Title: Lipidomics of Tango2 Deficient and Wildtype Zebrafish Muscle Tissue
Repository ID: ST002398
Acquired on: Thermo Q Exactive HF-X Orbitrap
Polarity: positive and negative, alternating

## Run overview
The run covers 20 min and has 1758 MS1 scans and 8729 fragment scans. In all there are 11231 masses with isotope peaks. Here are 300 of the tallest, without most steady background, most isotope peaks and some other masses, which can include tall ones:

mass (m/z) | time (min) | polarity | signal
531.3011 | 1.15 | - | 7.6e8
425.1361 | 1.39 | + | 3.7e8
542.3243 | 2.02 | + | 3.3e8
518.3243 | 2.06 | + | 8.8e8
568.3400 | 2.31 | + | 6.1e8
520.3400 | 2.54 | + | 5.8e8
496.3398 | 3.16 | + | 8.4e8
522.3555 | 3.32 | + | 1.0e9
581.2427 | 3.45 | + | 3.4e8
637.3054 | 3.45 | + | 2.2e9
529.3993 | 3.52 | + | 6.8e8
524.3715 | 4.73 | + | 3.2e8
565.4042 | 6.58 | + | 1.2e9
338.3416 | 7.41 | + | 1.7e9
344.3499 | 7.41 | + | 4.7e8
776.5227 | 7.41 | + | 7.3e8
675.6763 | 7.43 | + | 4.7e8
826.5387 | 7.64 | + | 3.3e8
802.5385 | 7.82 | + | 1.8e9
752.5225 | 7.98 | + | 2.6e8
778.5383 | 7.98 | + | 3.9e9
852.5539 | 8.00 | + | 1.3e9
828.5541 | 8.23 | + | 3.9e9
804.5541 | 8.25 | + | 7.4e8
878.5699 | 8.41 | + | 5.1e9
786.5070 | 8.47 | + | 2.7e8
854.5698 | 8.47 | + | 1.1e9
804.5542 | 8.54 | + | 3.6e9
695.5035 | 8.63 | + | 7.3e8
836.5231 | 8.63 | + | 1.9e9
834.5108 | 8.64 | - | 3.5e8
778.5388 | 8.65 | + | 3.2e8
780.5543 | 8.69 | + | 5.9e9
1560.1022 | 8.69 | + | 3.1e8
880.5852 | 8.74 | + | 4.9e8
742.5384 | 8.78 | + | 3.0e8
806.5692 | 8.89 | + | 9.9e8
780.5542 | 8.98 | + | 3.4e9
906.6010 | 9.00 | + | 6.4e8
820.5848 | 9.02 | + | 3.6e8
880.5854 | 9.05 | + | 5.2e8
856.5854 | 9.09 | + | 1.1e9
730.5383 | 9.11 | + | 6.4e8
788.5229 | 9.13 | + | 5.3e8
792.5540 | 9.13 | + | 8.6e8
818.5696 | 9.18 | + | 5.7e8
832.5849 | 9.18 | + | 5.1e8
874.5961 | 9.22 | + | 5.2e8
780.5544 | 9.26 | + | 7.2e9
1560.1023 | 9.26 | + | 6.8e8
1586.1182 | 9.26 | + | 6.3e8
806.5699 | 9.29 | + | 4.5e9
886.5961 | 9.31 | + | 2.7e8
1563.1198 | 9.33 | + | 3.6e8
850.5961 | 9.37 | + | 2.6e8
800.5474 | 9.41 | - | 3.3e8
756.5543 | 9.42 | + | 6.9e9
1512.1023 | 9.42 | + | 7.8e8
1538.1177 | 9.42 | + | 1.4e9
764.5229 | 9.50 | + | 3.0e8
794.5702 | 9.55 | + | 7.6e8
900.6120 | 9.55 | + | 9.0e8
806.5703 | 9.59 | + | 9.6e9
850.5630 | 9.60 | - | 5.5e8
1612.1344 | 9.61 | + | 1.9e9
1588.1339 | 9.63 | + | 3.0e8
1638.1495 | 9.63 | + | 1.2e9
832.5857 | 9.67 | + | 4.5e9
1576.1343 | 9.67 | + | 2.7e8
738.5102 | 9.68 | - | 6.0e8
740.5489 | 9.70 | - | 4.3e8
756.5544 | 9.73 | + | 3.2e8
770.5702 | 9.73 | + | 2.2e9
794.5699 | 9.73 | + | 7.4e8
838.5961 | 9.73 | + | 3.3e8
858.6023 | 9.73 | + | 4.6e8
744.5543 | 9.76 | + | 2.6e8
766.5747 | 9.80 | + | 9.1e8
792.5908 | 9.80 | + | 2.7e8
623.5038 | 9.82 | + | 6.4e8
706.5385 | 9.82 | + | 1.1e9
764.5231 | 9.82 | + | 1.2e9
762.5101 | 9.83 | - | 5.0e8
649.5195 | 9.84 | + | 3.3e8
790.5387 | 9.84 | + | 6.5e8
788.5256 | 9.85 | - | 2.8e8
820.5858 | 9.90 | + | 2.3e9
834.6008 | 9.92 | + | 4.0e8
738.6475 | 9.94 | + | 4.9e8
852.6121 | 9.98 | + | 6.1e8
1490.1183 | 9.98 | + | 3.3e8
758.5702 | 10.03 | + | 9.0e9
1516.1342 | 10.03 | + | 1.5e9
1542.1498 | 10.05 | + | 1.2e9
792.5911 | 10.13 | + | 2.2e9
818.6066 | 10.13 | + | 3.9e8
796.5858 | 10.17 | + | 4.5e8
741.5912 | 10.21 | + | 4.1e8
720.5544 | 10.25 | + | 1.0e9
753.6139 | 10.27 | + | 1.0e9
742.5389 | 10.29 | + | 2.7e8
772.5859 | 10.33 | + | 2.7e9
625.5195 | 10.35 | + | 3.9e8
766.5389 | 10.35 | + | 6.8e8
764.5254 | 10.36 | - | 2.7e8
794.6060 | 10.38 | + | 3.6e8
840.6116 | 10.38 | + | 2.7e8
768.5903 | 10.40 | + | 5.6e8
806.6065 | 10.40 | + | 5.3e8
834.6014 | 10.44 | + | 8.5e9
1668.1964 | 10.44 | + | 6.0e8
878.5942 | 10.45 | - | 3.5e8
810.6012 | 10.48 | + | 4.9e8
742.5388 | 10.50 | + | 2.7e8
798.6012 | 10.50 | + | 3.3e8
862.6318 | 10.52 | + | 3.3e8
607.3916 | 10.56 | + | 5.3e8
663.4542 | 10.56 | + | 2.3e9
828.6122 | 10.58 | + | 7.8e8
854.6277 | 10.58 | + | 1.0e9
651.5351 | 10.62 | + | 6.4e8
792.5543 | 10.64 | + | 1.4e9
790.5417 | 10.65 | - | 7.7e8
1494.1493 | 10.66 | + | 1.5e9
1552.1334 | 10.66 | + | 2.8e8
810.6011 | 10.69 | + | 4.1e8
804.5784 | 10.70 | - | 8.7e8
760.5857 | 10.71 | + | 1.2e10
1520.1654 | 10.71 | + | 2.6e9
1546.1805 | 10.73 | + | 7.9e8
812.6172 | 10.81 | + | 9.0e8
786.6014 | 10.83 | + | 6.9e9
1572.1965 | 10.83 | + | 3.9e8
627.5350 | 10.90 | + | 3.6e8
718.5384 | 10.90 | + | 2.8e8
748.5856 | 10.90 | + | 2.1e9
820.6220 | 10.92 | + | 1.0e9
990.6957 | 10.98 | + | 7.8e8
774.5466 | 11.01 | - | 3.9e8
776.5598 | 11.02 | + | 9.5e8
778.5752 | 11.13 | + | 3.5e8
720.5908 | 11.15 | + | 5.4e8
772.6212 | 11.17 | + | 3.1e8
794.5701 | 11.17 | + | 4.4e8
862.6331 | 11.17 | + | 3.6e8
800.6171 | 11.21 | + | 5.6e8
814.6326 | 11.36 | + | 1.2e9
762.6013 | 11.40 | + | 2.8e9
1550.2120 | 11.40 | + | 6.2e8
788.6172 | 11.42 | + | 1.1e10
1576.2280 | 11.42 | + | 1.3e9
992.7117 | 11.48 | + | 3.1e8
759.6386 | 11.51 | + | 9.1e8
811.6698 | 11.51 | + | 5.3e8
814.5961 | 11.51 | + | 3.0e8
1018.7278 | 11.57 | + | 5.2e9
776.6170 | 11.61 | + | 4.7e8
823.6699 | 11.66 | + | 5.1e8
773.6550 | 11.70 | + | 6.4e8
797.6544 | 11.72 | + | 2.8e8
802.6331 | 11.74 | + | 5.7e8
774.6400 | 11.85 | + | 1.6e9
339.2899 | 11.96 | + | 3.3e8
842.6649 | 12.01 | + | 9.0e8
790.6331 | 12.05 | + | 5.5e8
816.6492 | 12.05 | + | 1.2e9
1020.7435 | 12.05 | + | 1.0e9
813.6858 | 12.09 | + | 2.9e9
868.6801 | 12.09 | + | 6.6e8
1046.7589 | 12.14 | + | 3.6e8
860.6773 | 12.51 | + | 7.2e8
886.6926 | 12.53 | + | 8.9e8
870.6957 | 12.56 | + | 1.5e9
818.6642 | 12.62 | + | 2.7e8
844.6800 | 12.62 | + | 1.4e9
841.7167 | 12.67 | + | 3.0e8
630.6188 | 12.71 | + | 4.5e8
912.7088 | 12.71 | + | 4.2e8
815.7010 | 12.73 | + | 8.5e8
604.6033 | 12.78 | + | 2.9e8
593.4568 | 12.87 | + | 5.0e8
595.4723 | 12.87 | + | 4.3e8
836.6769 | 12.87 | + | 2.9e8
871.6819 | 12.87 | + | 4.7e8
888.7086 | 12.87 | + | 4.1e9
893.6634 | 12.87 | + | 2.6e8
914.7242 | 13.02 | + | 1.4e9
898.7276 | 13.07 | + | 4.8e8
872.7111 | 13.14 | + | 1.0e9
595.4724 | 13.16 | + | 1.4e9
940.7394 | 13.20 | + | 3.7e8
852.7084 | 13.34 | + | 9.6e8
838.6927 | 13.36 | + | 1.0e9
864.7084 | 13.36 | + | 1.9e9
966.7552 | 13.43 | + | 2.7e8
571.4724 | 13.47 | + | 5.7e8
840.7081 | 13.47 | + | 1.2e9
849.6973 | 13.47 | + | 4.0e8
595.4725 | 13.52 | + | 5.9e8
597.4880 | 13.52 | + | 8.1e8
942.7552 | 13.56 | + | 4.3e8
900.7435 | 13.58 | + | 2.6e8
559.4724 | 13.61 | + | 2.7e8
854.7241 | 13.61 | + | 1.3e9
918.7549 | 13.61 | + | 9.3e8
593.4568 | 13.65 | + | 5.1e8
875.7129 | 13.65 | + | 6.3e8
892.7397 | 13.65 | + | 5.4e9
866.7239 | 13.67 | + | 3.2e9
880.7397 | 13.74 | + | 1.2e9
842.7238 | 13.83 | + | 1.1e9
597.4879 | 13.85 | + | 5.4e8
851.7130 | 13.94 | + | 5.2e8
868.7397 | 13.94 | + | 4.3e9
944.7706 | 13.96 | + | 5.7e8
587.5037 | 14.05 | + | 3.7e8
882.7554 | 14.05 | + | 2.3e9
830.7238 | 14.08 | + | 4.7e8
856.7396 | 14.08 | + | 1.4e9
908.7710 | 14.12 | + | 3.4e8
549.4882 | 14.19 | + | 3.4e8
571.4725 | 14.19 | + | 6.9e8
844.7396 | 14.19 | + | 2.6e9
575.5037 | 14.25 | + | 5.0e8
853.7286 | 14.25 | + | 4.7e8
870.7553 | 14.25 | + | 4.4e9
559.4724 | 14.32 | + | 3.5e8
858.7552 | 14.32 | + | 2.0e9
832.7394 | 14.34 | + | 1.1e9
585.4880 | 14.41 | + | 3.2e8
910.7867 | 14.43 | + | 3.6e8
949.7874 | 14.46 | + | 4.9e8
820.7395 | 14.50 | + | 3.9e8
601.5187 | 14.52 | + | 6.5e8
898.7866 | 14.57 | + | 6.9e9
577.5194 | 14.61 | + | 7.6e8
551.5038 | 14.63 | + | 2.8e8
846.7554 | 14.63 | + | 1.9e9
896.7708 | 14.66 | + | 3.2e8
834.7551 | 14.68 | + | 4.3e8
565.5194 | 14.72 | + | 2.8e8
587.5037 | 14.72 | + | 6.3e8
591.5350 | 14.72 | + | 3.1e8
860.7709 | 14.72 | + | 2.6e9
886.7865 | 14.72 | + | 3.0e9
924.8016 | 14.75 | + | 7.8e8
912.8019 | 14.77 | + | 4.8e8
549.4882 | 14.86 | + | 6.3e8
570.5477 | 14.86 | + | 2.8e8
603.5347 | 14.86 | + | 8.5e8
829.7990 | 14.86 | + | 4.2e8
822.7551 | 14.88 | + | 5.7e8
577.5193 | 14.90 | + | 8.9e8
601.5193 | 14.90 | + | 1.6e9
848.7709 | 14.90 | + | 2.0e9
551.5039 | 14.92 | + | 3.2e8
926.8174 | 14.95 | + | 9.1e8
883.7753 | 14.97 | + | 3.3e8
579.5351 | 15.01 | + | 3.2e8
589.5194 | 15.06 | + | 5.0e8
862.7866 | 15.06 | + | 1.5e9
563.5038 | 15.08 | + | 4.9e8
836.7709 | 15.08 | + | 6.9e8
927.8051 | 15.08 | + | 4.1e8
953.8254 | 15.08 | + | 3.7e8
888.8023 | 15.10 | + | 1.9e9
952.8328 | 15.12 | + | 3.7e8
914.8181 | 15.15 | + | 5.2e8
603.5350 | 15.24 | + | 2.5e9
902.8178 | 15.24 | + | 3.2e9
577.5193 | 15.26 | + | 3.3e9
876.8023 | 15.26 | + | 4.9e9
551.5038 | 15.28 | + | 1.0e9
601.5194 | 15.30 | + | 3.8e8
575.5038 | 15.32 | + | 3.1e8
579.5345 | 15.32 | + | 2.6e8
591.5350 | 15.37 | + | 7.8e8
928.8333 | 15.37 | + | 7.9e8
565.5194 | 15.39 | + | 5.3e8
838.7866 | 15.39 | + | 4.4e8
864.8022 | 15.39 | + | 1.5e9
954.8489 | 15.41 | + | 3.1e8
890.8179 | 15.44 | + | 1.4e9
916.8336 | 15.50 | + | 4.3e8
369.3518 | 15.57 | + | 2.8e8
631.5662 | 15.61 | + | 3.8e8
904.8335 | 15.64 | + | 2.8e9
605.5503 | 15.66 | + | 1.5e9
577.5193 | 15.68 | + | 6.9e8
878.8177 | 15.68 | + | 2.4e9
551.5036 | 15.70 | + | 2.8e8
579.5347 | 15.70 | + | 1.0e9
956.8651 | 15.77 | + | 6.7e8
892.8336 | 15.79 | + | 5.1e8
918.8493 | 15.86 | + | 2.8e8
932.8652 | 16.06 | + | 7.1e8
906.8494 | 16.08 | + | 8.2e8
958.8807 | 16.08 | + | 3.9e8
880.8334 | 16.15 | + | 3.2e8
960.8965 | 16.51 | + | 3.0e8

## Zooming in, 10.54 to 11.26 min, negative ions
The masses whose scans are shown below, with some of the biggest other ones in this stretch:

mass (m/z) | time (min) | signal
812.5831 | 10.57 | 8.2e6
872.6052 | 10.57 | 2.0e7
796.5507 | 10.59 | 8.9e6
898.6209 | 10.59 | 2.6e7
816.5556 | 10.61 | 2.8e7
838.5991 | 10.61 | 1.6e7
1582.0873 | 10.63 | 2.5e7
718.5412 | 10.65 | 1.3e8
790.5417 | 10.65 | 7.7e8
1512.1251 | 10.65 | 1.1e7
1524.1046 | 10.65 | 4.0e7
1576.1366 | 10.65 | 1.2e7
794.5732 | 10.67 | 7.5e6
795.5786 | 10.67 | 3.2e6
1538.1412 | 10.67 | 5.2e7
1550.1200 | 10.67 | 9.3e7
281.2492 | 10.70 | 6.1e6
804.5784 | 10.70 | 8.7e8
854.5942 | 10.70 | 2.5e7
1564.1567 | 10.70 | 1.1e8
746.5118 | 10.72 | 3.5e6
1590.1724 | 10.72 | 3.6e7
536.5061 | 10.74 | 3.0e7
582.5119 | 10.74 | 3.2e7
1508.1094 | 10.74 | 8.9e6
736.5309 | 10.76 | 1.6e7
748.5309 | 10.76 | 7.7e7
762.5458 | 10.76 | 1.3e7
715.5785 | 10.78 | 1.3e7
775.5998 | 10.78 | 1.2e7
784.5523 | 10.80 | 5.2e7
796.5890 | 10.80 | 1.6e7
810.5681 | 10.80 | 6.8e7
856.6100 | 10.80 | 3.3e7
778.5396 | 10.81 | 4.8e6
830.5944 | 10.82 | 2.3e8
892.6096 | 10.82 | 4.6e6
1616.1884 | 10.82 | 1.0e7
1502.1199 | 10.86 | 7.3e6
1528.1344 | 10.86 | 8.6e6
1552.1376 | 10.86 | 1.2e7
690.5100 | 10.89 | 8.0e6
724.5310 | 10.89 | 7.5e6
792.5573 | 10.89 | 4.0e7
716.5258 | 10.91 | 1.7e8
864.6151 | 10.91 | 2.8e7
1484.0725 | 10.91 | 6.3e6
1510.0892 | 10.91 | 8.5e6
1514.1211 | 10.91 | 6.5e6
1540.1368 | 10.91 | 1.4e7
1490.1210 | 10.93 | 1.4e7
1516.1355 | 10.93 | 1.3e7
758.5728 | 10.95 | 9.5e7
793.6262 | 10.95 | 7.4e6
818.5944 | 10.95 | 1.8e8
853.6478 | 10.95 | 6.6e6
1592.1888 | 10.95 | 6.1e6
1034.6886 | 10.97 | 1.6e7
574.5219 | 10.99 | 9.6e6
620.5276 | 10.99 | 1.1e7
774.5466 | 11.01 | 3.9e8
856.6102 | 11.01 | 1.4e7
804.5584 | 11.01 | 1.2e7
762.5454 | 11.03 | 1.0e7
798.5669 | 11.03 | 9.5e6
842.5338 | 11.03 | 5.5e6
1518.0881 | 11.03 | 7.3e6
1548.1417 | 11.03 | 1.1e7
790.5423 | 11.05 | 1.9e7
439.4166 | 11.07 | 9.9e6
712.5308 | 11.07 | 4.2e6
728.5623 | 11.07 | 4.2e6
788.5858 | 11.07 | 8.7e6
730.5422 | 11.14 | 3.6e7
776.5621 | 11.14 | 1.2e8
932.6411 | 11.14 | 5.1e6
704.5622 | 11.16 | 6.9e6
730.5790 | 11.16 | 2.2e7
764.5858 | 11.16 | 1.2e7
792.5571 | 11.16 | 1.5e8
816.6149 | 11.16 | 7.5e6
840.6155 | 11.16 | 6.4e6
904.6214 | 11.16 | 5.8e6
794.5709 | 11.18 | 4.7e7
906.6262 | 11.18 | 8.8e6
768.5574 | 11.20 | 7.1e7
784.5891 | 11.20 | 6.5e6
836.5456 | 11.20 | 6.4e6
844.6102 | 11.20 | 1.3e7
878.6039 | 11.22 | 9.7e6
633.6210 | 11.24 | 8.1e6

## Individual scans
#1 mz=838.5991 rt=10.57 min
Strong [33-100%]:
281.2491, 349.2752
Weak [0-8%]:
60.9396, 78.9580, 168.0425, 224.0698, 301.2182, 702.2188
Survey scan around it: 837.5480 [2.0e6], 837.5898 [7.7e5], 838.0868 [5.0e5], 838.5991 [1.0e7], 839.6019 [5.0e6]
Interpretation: Likely formula C46H84NO7P ([M+HCOO]-, ion C47H85NO9P-). Estimated probability 0.87. Class: Glycerophospholipids. A better scan would help confirm this.
Fragment ions: 281.2491 C18H33O2-; 349.2752 C22H37O3-

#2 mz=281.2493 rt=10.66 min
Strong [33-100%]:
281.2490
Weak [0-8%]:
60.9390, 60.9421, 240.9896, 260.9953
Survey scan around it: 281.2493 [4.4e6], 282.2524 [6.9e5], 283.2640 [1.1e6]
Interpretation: Best ion formula, uncertain: C18H33O2-. May be an in-source fragment.

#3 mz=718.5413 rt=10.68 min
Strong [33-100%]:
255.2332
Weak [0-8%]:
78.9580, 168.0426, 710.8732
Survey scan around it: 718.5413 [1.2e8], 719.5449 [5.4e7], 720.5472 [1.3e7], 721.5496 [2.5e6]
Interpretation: Likely the lipid PE 34:0 (C39H78NO8P, [M-H]-). Estimated probability 0.89.
Fragment ions: 255.2332 C16H31O2-

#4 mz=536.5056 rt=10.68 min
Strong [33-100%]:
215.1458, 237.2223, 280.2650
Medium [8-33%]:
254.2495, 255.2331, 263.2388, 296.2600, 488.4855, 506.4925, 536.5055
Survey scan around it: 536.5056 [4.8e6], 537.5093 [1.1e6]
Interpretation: Lipid Cer 34:1;O2 (C34H67NO3, [M-H]-), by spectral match. Compound class: ceramide.
Fragment ions: 254.2495 C16H32NO-; 255.2331 C16H31O2-; 263.2388 C18H31O-; 280.2650 C18H34NO-; 296.2600 C18H34NO2-; 488.4855 C33H62NO- loss of CH4O2; 536.5055 C34H66NO3- precursor

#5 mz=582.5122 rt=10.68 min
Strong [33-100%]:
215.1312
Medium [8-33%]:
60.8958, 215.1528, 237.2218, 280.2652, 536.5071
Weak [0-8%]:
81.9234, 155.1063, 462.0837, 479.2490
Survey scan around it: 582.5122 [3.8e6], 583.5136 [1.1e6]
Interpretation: Appears at about the same time as scan 4, and the two masses fit one molecule, C34H67NO3, as [M-H]- there and [M+HCOO]- here. So this ion is probably C35H68NO5-.

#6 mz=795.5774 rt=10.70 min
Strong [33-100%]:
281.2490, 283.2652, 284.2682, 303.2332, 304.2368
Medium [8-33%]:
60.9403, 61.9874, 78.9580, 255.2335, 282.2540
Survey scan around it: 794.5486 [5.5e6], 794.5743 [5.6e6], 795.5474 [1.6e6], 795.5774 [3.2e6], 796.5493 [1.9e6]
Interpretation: Best ion formula, uncertain: C45H81NO8P-. Estimated probability 0.89. Class: Glycerophospholipids. What was isolated is the M+1 isotope of that ion.

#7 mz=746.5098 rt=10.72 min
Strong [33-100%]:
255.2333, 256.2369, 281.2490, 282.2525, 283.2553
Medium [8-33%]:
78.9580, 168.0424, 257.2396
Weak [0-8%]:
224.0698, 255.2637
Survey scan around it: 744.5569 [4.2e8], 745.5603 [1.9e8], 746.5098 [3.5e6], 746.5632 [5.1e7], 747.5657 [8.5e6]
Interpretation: The ion is C41H74NNaO7P-. Estimated probability 0.94. Class: Glycerophospholipids. Another ion of the same compound would help confirm this. The spectrum may be mixed.
Fragment ions: 255.2333 C16H31O2-; 281.2490 C18H33O2-

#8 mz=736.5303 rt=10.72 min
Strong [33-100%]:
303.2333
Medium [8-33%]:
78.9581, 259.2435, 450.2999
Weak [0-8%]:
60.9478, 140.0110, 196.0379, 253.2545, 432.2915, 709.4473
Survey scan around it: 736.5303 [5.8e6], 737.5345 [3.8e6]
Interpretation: Best ion formula, uncertain: C42H75NO7P-.
Fragment ions: 253.2545 C17H33O-; 259.2435 C19H31-; 303.2333 C20H31O2-; 432.2915 C22H43NO5P-; 450.2999 C22H45NO6P-

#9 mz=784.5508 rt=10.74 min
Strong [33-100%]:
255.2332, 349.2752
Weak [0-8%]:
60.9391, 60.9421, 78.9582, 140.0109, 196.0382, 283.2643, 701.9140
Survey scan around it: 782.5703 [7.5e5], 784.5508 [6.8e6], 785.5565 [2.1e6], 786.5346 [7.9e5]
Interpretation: Best ion formula, uncertain: C43H79NO9P-. Estimated probability 0.54.
Fragment ions: 255.2332 C16H31O2-; 349.2752 C22H37O3-

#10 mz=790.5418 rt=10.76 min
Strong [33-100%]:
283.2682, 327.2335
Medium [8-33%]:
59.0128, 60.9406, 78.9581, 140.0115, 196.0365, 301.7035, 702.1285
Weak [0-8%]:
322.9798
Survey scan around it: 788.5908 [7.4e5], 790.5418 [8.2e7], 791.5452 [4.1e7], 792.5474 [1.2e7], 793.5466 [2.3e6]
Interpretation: The ion is C45H77NO8P-. A better scan would help confirm this. Much of the strong signal is not assigned to this ion.

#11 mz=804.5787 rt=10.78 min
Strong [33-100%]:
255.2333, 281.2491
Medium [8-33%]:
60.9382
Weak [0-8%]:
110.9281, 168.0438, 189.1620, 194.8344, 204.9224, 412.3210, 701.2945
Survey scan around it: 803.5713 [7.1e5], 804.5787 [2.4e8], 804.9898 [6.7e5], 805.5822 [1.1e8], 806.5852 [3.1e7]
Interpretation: Likely the lipid PC 34:1 (C42H82NO8P, [M+HCOO]-). Estimated probability 0.86.
Fragment ions: 168.0438 C4H11NO4P-; 255.2333 C16H31O2-; 281.2491 C18H33O2-; 412.3210 C20H47NO5P-

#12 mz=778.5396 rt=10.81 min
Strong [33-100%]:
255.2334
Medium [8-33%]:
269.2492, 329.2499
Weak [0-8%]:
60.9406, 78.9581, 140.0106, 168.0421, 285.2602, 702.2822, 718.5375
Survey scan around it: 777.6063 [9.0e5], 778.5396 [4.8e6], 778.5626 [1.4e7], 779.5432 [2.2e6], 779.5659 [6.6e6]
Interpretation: Likely formula C44H78NO8P ([M-H]-, ion C44H77NO8P-). Estimated probability 0.96. Class: Glycerophospholipids. The spectrum may be mixed.
Chance of each structure for C44H78NO8P [M-H]-: PE-NMe(16:0/22:5(4Z,7Z,10Z,13Z,16Z)), CCCCCC=CCC=CCC=CCC=CCC=CCCC(=O)OC(COC(=O)CCCCCCCCCCCCCCC)COP(=O)(O)OCCNC 11%; PE-NMe(22:5(4Z,7Z,10Z,13Z,16Z)/16:0), CCCCCC=CCC=CCC=CCC=CCC=CCCC(=O)OCC(COP(=O)(O)OCCNC)OC(=O)CCCCCCCCCCCCCCC 7%; something else 82%
Fragment ions: 255.2334 C16H31O2-; 269.2492 C17H33O2-; 285.2602 C21H33-; 329.2499 C22H33O2-

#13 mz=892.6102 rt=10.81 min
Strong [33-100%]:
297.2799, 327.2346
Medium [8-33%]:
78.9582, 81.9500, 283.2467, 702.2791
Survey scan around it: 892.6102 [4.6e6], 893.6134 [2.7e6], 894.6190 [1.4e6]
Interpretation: The ion is C50H87NO10P-.

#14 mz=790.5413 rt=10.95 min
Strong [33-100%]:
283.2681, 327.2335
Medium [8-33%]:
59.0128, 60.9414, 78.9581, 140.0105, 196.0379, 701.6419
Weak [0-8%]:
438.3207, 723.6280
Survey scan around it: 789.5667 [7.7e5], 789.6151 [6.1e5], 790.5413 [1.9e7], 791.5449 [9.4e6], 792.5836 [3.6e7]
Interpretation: Best ion formula, uncertain: C45H77NO8P-. A better scan would help confirm this. Much of the strong signal is not assigned to this ion.

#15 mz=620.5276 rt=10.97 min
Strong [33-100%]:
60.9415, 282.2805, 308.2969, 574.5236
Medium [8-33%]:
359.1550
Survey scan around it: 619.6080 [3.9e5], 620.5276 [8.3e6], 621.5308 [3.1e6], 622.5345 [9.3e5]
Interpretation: Best ion formula, uncertain: C38H70NO5-. Estimated probability 0.88. Class: Sphingolipids.
Fragment ions: 282.2805 C18H36NO-; 308.2969 C20H38NO-; 574.5236 C37H68NO3- loss of CH2O2

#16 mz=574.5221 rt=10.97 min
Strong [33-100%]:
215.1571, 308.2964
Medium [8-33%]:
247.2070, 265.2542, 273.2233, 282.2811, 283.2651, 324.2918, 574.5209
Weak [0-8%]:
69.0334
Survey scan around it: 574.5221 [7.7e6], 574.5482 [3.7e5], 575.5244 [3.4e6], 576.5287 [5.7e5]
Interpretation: Appears at about the same time as scan 15, whose fragments include this mass, so it may be a piece broken off in the ion source. Going by this scan only: A weak lead: Cer 37:3;O2, C37H69NO3, [M-H]-. Estimated probability 0.76.
Fragment ions: 247.2070 C17H27O-; 265.2542 C18H33O-; 273.2233 C19H29O-; 282.2811 C18H36NO-; 283.2651 C18H35O2-; 308.2964 C20H38NO-; 324.2918 C20H38NO2-; 574.5209 C37H68NO3- precursor

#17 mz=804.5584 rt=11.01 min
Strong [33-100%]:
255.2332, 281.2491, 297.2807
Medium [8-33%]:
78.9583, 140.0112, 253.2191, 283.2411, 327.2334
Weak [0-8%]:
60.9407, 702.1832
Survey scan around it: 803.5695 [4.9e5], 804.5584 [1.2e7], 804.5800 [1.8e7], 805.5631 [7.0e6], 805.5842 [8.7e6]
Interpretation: Best ion formula, uncertain: C46H79NO8P-. The spectrum may be mixed.
Fragment ions: 253.2191 C16H29O2-; 255.2332 C16H31O2-; 281.2491 C18H33O2-; 297.2807 C19H37O2-; 327.2334 C22H31O2-

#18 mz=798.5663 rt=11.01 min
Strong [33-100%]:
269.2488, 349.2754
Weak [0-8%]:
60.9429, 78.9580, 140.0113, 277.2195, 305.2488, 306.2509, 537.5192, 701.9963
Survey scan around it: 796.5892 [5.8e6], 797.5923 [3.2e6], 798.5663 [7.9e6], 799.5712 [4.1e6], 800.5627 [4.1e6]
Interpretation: Best ion formula, uncertain: C44H81NO9P-. Estimated probability 0.64.
Fragment ions: 269.2488 C17H33O2-; 349.2754 C22H37O3-

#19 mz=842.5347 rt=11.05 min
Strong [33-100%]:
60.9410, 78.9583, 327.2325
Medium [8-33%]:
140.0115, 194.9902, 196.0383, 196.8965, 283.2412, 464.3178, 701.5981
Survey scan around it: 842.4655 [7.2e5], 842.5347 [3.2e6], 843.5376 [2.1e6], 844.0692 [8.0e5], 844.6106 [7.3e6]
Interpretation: A weak lead: PE O-40:7, C45H78NO7P, [M-H+HCOONa]-. Another ion of the same compound would help confirm this. Estimated probability 0.57.

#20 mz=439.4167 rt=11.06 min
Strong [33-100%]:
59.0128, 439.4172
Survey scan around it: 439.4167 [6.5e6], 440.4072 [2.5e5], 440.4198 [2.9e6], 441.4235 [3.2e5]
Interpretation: Best ion formula, uncertain: C28H55O3-.

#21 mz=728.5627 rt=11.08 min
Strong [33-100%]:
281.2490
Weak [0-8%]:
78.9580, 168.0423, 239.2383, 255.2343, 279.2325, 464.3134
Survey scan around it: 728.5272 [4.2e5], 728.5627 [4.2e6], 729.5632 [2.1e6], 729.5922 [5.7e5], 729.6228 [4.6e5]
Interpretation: Best ion formula, uncertain: C41H79NO7P-. Estimated probability 0.66. Class: Glycerophospholipids.
Fragment ions: 255.2343 C16H31O2-; 281.2490 C18H33O2-

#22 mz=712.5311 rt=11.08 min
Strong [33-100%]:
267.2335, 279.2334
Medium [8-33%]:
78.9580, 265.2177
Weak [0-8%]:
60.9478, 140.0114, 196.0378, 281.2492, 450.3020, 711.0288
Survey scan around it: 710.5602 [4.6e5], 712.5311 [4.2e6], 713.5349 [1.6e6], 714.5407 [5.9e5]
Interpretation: A weak lead: PE 35:1, C40H78NO8P, [M-H-H2O]-. Another ion of the same compound would help confirm this. Estimated probability 0.53.
Fragment ions: 265.2177 C17H29O2-; 267.2335 C17H31O2-; 279.2334 C18H31O2-; 450.3020 C22H45NO6P-

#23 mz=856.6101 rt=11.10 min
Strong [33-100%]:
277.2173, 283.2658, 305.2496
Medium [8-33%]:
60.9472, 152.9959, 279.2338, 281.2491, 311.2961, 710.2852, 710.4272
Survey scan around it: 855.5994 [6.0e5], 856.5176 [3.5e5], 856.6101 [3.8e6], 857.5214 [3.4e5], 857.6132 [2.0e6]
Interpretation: Likely formula C46H86NO8P ([M+HCOO]-, ion C47H87NO10P-). Estimated probability 0.90. Class: Glycerophospholipids. A better scan would help confirm this.
Fragment ions: 152.9959 C3H6O5P-; 279.2338 C18H31O2-; 281.2491 C18H33O2-; 283.2658 C18H35O2-; 305.2496 C20H33O2-; 311.2961 C20H39O2-

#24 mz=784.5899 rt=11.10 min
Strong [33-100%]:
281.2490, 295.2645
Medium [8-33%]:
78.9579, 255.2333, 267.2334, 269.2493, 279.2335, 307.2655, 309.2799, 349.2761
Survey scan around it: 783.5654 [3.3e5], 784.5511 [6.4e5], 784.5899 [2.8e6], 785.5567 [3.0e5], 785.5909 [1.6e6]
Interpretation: Likely formula C44H84NO8P ([M-H]-, ion C44H83NO8P-). Estimated probability 0.79. Class: Glycerophospholipids.
Fragment ions: 255.2333 C16H31O2-; 267.2334 C17H31O2-; 269.2493 C17H33O2-; 279.2335 C18H31O2-; 281.2490 C18H33O2-; 295.2645 C19H35O2-; 307.2655 C20H35O2-; 349.2761 C22H37O3-

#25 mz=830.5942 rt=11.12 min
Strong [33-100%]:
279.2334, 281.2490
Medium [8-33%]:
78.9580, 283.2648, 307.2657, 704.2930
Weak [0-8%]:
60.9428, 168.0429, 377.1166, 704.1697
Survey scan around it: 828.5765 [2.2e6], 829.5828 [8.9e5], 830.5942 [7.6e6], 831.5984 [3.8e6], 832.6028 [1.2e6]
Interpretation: Best ion formula, uncertain: C45H85NO10P-. Estimated probability 0.81. Class: Glycerophospholipids.
Fragment ions: 168.0429 C4H11NO4P-; 279.2334 C18H31O2-; 281.2490 C18H33O2-; 283.2648 C18H35O2-; 307.2657 C20H35O2-; 377.1166 C19H22O6P-

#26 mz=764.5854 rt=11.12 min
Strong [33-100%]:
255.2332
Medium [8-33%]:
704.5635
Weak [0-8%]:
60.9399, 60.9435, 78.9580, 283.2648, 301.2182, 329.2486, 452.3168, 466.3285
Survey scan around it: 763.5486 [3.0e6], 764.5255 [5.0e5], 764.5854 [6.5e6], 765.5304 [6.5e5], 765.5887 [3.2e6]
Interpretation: Likely formula C40H82NO7P ([M+HCOO]-, ion C41H83NO9P-). Estimated probability 0.94. Class: Glycerophospholipids.
Fragment ions: 255.2332 C16H31O2-; 283.2648 C18H35O2-; 301.2182 C20H29O2-; 704.5635 C39H79NO7P- loss of C2H4O2

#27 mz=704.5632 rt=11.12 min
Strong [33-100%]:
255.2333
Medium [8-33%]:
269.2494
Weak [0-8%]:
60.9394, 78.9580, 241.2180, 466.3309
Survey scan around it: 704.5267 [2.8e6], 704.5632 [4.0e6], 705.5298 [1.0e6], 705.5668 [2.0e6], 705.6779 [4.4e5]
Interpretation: Likely formula C39H80NO7P ([M-H]-, ion C39H79NO7P-). Estimated probability 0.95. Class: Glycerophospholipids.
Fragment ions: 241.2180 C15H29O2-; 255.2333 C16H31O2-; 269.2494 C17H33O2-

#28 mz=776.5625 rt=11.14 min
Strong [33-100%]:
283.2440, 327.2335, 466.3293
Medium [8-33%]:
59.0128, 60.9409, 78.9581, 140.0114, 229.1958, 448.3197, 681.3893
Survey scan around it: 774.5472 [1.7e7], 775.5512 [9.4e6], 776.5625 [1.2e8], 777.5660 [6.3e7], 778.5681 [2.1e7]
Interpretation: Likely formula C45H80NO7P ([M-H]-, ion C45H79NO7P-). Estimated probability 0.90. Class: Glycerophospholipids. A better scan would help confirm this.
Fragment ions: 140.0114 C6H4O4-•; 283.2440 C21H31-; 327.2335 C22H31O2-

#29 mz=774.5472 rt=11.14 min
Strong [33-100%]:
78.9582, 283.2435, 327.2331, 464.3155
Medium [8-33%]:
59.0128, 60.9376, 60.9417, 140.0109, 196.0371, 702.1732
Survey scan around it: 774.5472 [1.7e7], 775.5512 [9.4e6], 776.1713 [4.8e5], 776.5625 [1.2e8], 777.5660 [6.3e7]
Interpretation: Appears at about the same time as scan 19, and the two masses fit one molecule, C45H78NO7P, as [M-H+HCOONa]- there and [M-H]- here. Likely the lipid PE O-40:7 (C45H78NO7P, [M-H]-). A better scan would help confirm this. Estimated probability 0.80.
Fragment ions: 283.2435 C21H31-; 327.2331 C15H36O5P-; 464.3155 C23H47NO6P-

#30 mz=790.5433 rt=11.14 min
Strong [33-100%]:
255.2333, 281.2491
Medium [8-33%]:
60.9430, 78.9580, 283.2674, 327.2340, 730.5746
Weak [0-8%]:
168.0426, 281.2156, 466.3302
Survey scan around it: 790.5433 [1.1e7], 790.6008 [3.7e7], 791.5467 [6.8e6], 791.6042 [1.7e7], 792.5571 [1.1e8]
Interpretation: Likely the lipid PE 40:6 (C45H78NO8P, [M-H]-). Estimated probability 0.80. The spectrum may be mixed.
Fragment ions: 255.2333 C16H31O2-; 281.2491 C18H33O2-; 327.2340 C22H31O2-

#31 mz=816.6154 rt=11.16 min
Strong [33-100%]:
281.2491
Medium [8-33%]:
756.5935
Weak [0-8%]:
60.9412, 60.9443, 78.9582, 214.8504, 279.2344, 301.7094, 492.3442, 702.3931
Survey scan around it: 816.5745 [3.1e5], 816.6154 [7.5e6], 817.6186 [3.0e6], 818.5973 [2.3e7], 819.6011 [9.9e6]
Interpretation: Likely formula C44H86NO7P ([M+HCOO]-, ion C45H87NO9P-). Estimated probability 0.92. Class: Glycerophospholipids. A better scan would help confirm this.
Fragment ions: 281.2491 C18H33O2-; 756.5935 C43H83NO7P- loss of C2H4O2

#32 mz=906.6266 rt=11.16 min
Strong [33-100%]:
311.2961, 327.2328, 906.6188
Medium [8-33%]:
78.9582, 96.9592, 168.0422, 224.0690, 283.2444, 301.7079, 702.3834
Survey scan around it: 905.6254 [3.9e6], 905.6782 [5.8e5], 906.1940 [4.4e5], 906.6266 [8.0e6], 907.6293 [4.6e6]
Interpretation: Best ion formula, uncertain: C48H90NO12S-. What was isolated is the M+2 isotope of that ion.

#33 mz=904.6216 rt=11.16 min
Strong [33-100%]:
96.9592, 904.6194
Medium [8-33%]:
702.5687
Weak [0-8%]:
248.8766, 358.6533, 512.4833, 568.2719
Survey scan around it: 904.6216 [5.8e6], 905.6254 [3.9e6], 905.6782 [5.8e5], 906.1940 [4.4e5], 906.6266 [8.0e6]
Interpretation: Best ion formula, uncertain: C48H90NO12S-.

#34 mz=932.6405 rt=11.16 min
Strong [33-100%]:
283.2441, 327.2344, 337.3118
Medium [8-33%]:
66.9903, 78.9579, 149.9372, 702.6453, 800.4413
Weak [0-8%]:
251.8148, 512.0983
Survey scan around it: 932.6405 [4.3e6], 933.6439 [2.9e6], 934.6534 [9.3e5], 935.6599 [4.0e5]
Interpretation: A weak lead: PC 44:7, C52H90NO8P, [M+HCOO]-. Estimated probability 0.59.
Fragment ions: 283.2441 C21H31-; 327.2344 C22H31O2-; 337.3118 C22H41O2-; 702.6453 C45H84NO4-

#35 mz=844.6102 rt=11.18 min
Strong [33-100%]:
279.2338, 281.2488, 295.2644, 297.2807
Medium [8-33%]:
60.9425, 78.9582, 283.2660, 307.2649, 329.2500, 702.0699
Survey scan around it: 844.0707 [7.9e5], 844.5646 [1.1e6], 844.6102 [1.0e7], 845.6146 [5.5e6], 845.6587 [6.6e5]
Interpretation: Best ion formula, uncertain: C46H87NO10P-. Estimated probability 0.57.
Fragment ions: 279.2338 C18H31O2-; 281.2488 C18H33O2-; 283.2660 C18H35O2-; 295.2644 C19H35O2-; 297.2807 C19H37O2-; 307.2649 C20H35O2-; 329.2500 C22H33O2-

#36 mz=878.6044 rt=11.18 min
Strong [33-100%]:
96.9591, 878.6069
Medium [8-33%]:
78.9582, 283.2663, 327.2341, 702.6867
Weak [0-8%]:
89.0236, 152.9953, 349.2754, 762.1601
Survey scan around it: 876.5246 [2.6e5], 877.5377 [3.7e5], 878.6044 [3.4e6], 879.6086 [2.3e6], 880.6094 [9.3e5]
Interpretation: Best ion formula, uncertain: C46H88NO12S-.

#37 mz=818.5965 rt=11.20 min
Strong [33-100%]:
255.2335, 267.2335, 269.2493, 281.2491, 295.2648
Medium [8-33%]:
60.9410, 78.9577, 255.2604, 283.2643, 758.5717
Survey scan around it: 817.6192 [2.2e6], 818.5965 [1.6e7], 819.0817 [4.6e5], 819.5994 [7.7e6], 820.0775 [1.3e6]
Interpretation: A weak lead: PC 35:1, C43H84NO8P, [M+HCOO]-. Estimated probability 0.56.
Fragment ions: 255.2335 C16H31O2-; 267.2335 C17H31O2-; 269.2493 C17H33O2-; 281.2491 C18H33O2-; 295.2648 C19H35O2-; 758.5717 C42H81NO8P- loss of C2H4O2

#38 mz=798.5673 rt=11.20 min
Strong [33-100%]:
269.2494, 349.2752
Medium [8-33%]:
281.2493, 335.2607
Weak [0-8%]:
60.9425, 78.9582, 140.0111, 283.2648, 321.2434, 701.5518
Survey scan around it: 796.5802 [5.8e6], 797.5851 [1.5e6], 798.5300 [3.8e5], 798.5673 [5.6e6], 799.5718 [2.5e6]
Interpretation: Best ion formula, uncertain: C44H81NO9P-. Estimated probability 0.64.
Fragment ions: 269.2494 C17H33O2-; 281.2493 C18H33O2-; 283.2648 C18H35O2-; 335.2607 C21H35O3-; 349.2752 C22H37O3-; 701.5518 C40H78O7P- loss of C4H3NO2

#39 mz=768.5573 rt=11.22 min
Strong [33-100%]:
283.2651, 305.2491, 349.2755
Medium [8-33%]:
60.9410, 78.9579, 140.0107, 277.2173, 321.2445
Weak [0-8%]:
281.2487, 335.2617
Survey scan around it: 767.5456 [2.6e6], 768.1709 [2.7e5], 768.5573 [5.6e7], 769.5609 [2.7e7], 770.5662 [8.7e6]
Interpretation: Likely formula C43H80NO8P ([M-H]-, ion C43H79NO8P-). Estimated probability 0.89. Class: Glycerophospholipids.
Fragment ions: 283.2651 C18H35O2-; 305.2491 C20H33O2-; 321.2445 C20H33O3-; 335.2617 C21H35O3-; 349.2755 C22H37O3-

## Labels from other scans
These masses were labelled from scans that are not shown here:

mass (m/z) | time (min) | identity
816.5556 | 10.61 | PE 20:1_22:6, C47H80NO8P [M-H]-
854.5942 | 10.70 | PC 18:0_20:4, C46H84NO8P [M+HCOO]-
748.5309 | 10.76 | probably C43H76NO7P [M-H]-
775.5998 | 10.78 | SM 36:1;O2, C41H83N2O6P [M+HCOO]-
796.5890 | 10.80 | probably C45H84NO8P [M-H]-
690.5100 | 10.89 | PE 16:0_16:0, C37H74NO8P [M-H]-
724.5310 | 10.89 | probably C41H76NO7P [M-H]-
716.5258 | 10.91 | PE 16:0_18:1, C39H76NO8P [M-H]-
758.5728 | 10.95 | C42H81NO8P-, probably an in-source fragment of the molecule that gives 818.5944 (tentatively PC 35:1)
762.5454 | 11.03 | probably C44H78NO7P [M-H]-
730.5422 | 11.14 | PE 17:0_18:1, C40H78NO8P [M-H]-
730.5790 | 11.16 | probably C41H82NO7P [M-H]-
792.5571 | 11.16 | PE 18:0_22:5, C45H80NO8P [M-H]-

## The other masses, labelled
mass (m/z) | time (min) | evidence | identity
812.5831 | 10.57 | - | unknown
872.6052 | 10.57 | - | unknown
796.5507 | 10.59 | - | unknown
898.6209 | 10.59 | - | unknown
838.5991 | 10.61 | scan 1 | probably C46H84NO7P [M+HCOO]-
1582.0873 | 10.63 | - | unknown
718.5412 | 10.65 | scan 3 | likely PE 34:0, C39H78NO8P [M-H]-
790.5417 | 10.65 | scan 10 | probably C45H77NO8P- (the spectrum may be mixed)
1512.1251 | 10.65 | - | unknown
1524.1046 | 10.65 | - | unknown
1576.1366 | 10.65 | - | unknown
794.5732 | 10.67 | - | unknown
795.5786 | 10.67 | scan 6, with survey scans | probably an isotope peak of 794.5732
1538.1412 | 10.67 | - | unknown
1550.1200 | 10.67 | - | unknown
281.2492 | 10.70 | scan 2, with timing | C18H33O2-, probably an in-source fragment of the molecule that gives 804.5784 (likely PC 34:1)
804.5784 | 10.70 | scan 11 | likely PC 34:1, C42H82NO8P [M+HCOO]-
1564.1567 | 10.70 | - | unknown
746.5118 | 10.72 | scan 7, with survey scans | probably an isotope peak of 745.5079, and not the ion that its scan alone suggests
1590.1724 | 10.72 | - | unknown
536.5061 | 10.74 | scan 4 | putatively Cer 34:1;O2, C34H67NO3 [M-H]-
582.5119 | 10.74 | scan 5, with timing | probably [M+HCOO]- of the molecule that gives 536.5061 (putatively Cer 34:1;O2)
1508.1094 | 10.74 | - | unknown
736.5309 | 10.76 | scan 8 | tentatively C42H75NO7P-
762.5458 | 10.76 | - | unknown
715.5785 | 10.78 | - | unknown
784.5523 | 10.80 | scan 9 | tentatively C43H79NO9P-
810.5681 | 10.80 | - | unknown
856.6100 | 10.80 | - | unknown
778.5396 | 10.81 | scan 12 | probably C44H78NO8P [M-H]- (the spectrum may be mixed)
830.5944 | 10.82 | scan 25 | tentatively C45H85NO10P-
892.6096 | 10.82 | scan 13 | probably C50H87NO10P-
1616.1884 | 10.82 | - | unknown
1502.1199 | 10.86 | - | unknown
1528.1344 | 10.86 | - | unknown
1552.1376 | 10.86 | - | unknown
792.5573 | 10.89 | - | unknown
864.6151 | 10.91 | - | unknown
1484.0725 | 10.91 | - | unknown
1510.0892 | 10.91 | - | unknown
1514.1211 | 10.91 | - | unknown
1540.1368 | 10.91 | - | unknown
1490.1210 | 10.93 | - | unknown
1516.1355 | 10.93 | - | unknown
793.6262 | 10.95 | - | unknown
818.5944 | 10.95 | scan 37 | tentatively PC 35:1, C43H84NO8P [M+HCOO]-
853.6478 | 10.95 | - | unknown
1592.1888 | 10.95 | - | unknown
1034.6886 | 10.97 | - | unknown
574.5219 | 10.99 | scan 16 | tentatively Cer 37:3;O2, C37H69NO3 [M-H]-
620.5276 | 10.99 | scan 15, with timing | probably [M+HCOO]- of the molecule that gives 574.5219 (tentatively Cer 37:3;O2)
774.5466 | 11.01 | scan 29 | likely PE O-40:7, C45H78NO7P [M-H]-
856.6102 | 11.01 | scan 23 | probably C46H86NO8P [M+HCOO]-
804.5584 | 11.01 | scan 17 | tentatively C46H79NO8P- (the spectrum may be mixed)
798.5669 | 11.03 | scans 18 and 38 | tentatively C44H81NO9P-
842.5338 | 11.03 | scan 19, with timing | probably [M-H+HCOONa]- of the molecule that gives 774.5466 (likely PE O-40:7)
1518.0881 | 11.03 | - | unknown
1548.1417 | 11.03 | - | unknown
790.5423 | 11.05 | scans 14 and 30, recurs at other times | likely PE 40:6, C45H78NO8P [M-H]- (the spectrum may be mixed) (perhaps background, or a peak's tail)
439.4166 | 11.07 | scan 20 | tentatively C28H55O3-
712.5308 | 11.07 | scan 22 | tentatively PE 35:1, C40H78NO8P [M-H-H2O]-
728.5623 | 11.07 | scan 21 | tentatively C41H79NO7P-
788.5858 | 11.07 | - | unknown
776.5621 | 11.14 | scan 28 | probably C45H80NO7P [M-H]-
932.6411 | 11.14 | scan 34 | tentatively PC 44:7, C52H90NO8P [M+HCOO]-
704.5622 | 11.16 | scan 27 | probably C39H80NO7P [M-H]-
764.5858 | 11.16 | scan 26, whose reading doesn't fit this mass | unknown
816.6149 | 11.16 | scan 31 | probably C44H86NO7P [M+HCOO]-
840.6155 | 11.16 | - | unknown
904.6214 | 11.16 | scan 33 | tentatively C48H90NO12S-
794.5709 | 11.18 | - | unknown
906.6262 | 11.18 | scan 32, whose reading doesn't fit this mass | unknown
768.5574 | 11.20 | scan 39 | probably C43H80NO8P [M-H]-
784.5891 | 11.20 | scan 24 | probably C44H84NO8P [M-H]-
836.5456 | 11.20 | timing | probably [M-H+HCOONa]- of the molecule that gives 768.5574 (C43H80NO8P)
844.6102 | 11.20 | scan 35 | tentatively C46H87NO10P-
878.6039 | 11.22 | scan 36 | tentatively C46H88NO12S-
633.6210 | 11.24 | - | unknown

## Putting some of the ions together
- At 10.70 min, 2 masses probably come from one molecule, likely PC 34:1 (C42H82NO8P): 804.5784 [M+HCOO]- and 281.2492 fragment.
- At 10.74 min, 2 masses probably come from one molecule, putatively Cer 34:1;O2 (C34H67NO3): 536.5061 [M-H]- and 582.5119 [M+HCOO]-.
- At 10.95 min, 2 masses probably come from one molecule, tentatively PC 35:1 (C43H84NO8P): 818.5944 [M+HCOO]- and 758.5728 fragment.
- At 10.99 min, 2 masses probably come from one molecule, tentatively Cer 37:3;O2 (C37H69NO3): 574.5219 [M-H]- and 620.5276 [M+HCOO]-.
- At 11.01 min, 2 masses probably come from one molecule, likely PE O-40:7 (C45H78NO7P): 774.5466 [M-H]- and 842.5338 [M-H+HCOONa]-.
- At 11.20 min, 2 masses probably come from one molecule, C43H80NO8P: 768.5574 [M-H]- and 836.5456 [M-H+HCOONa]-.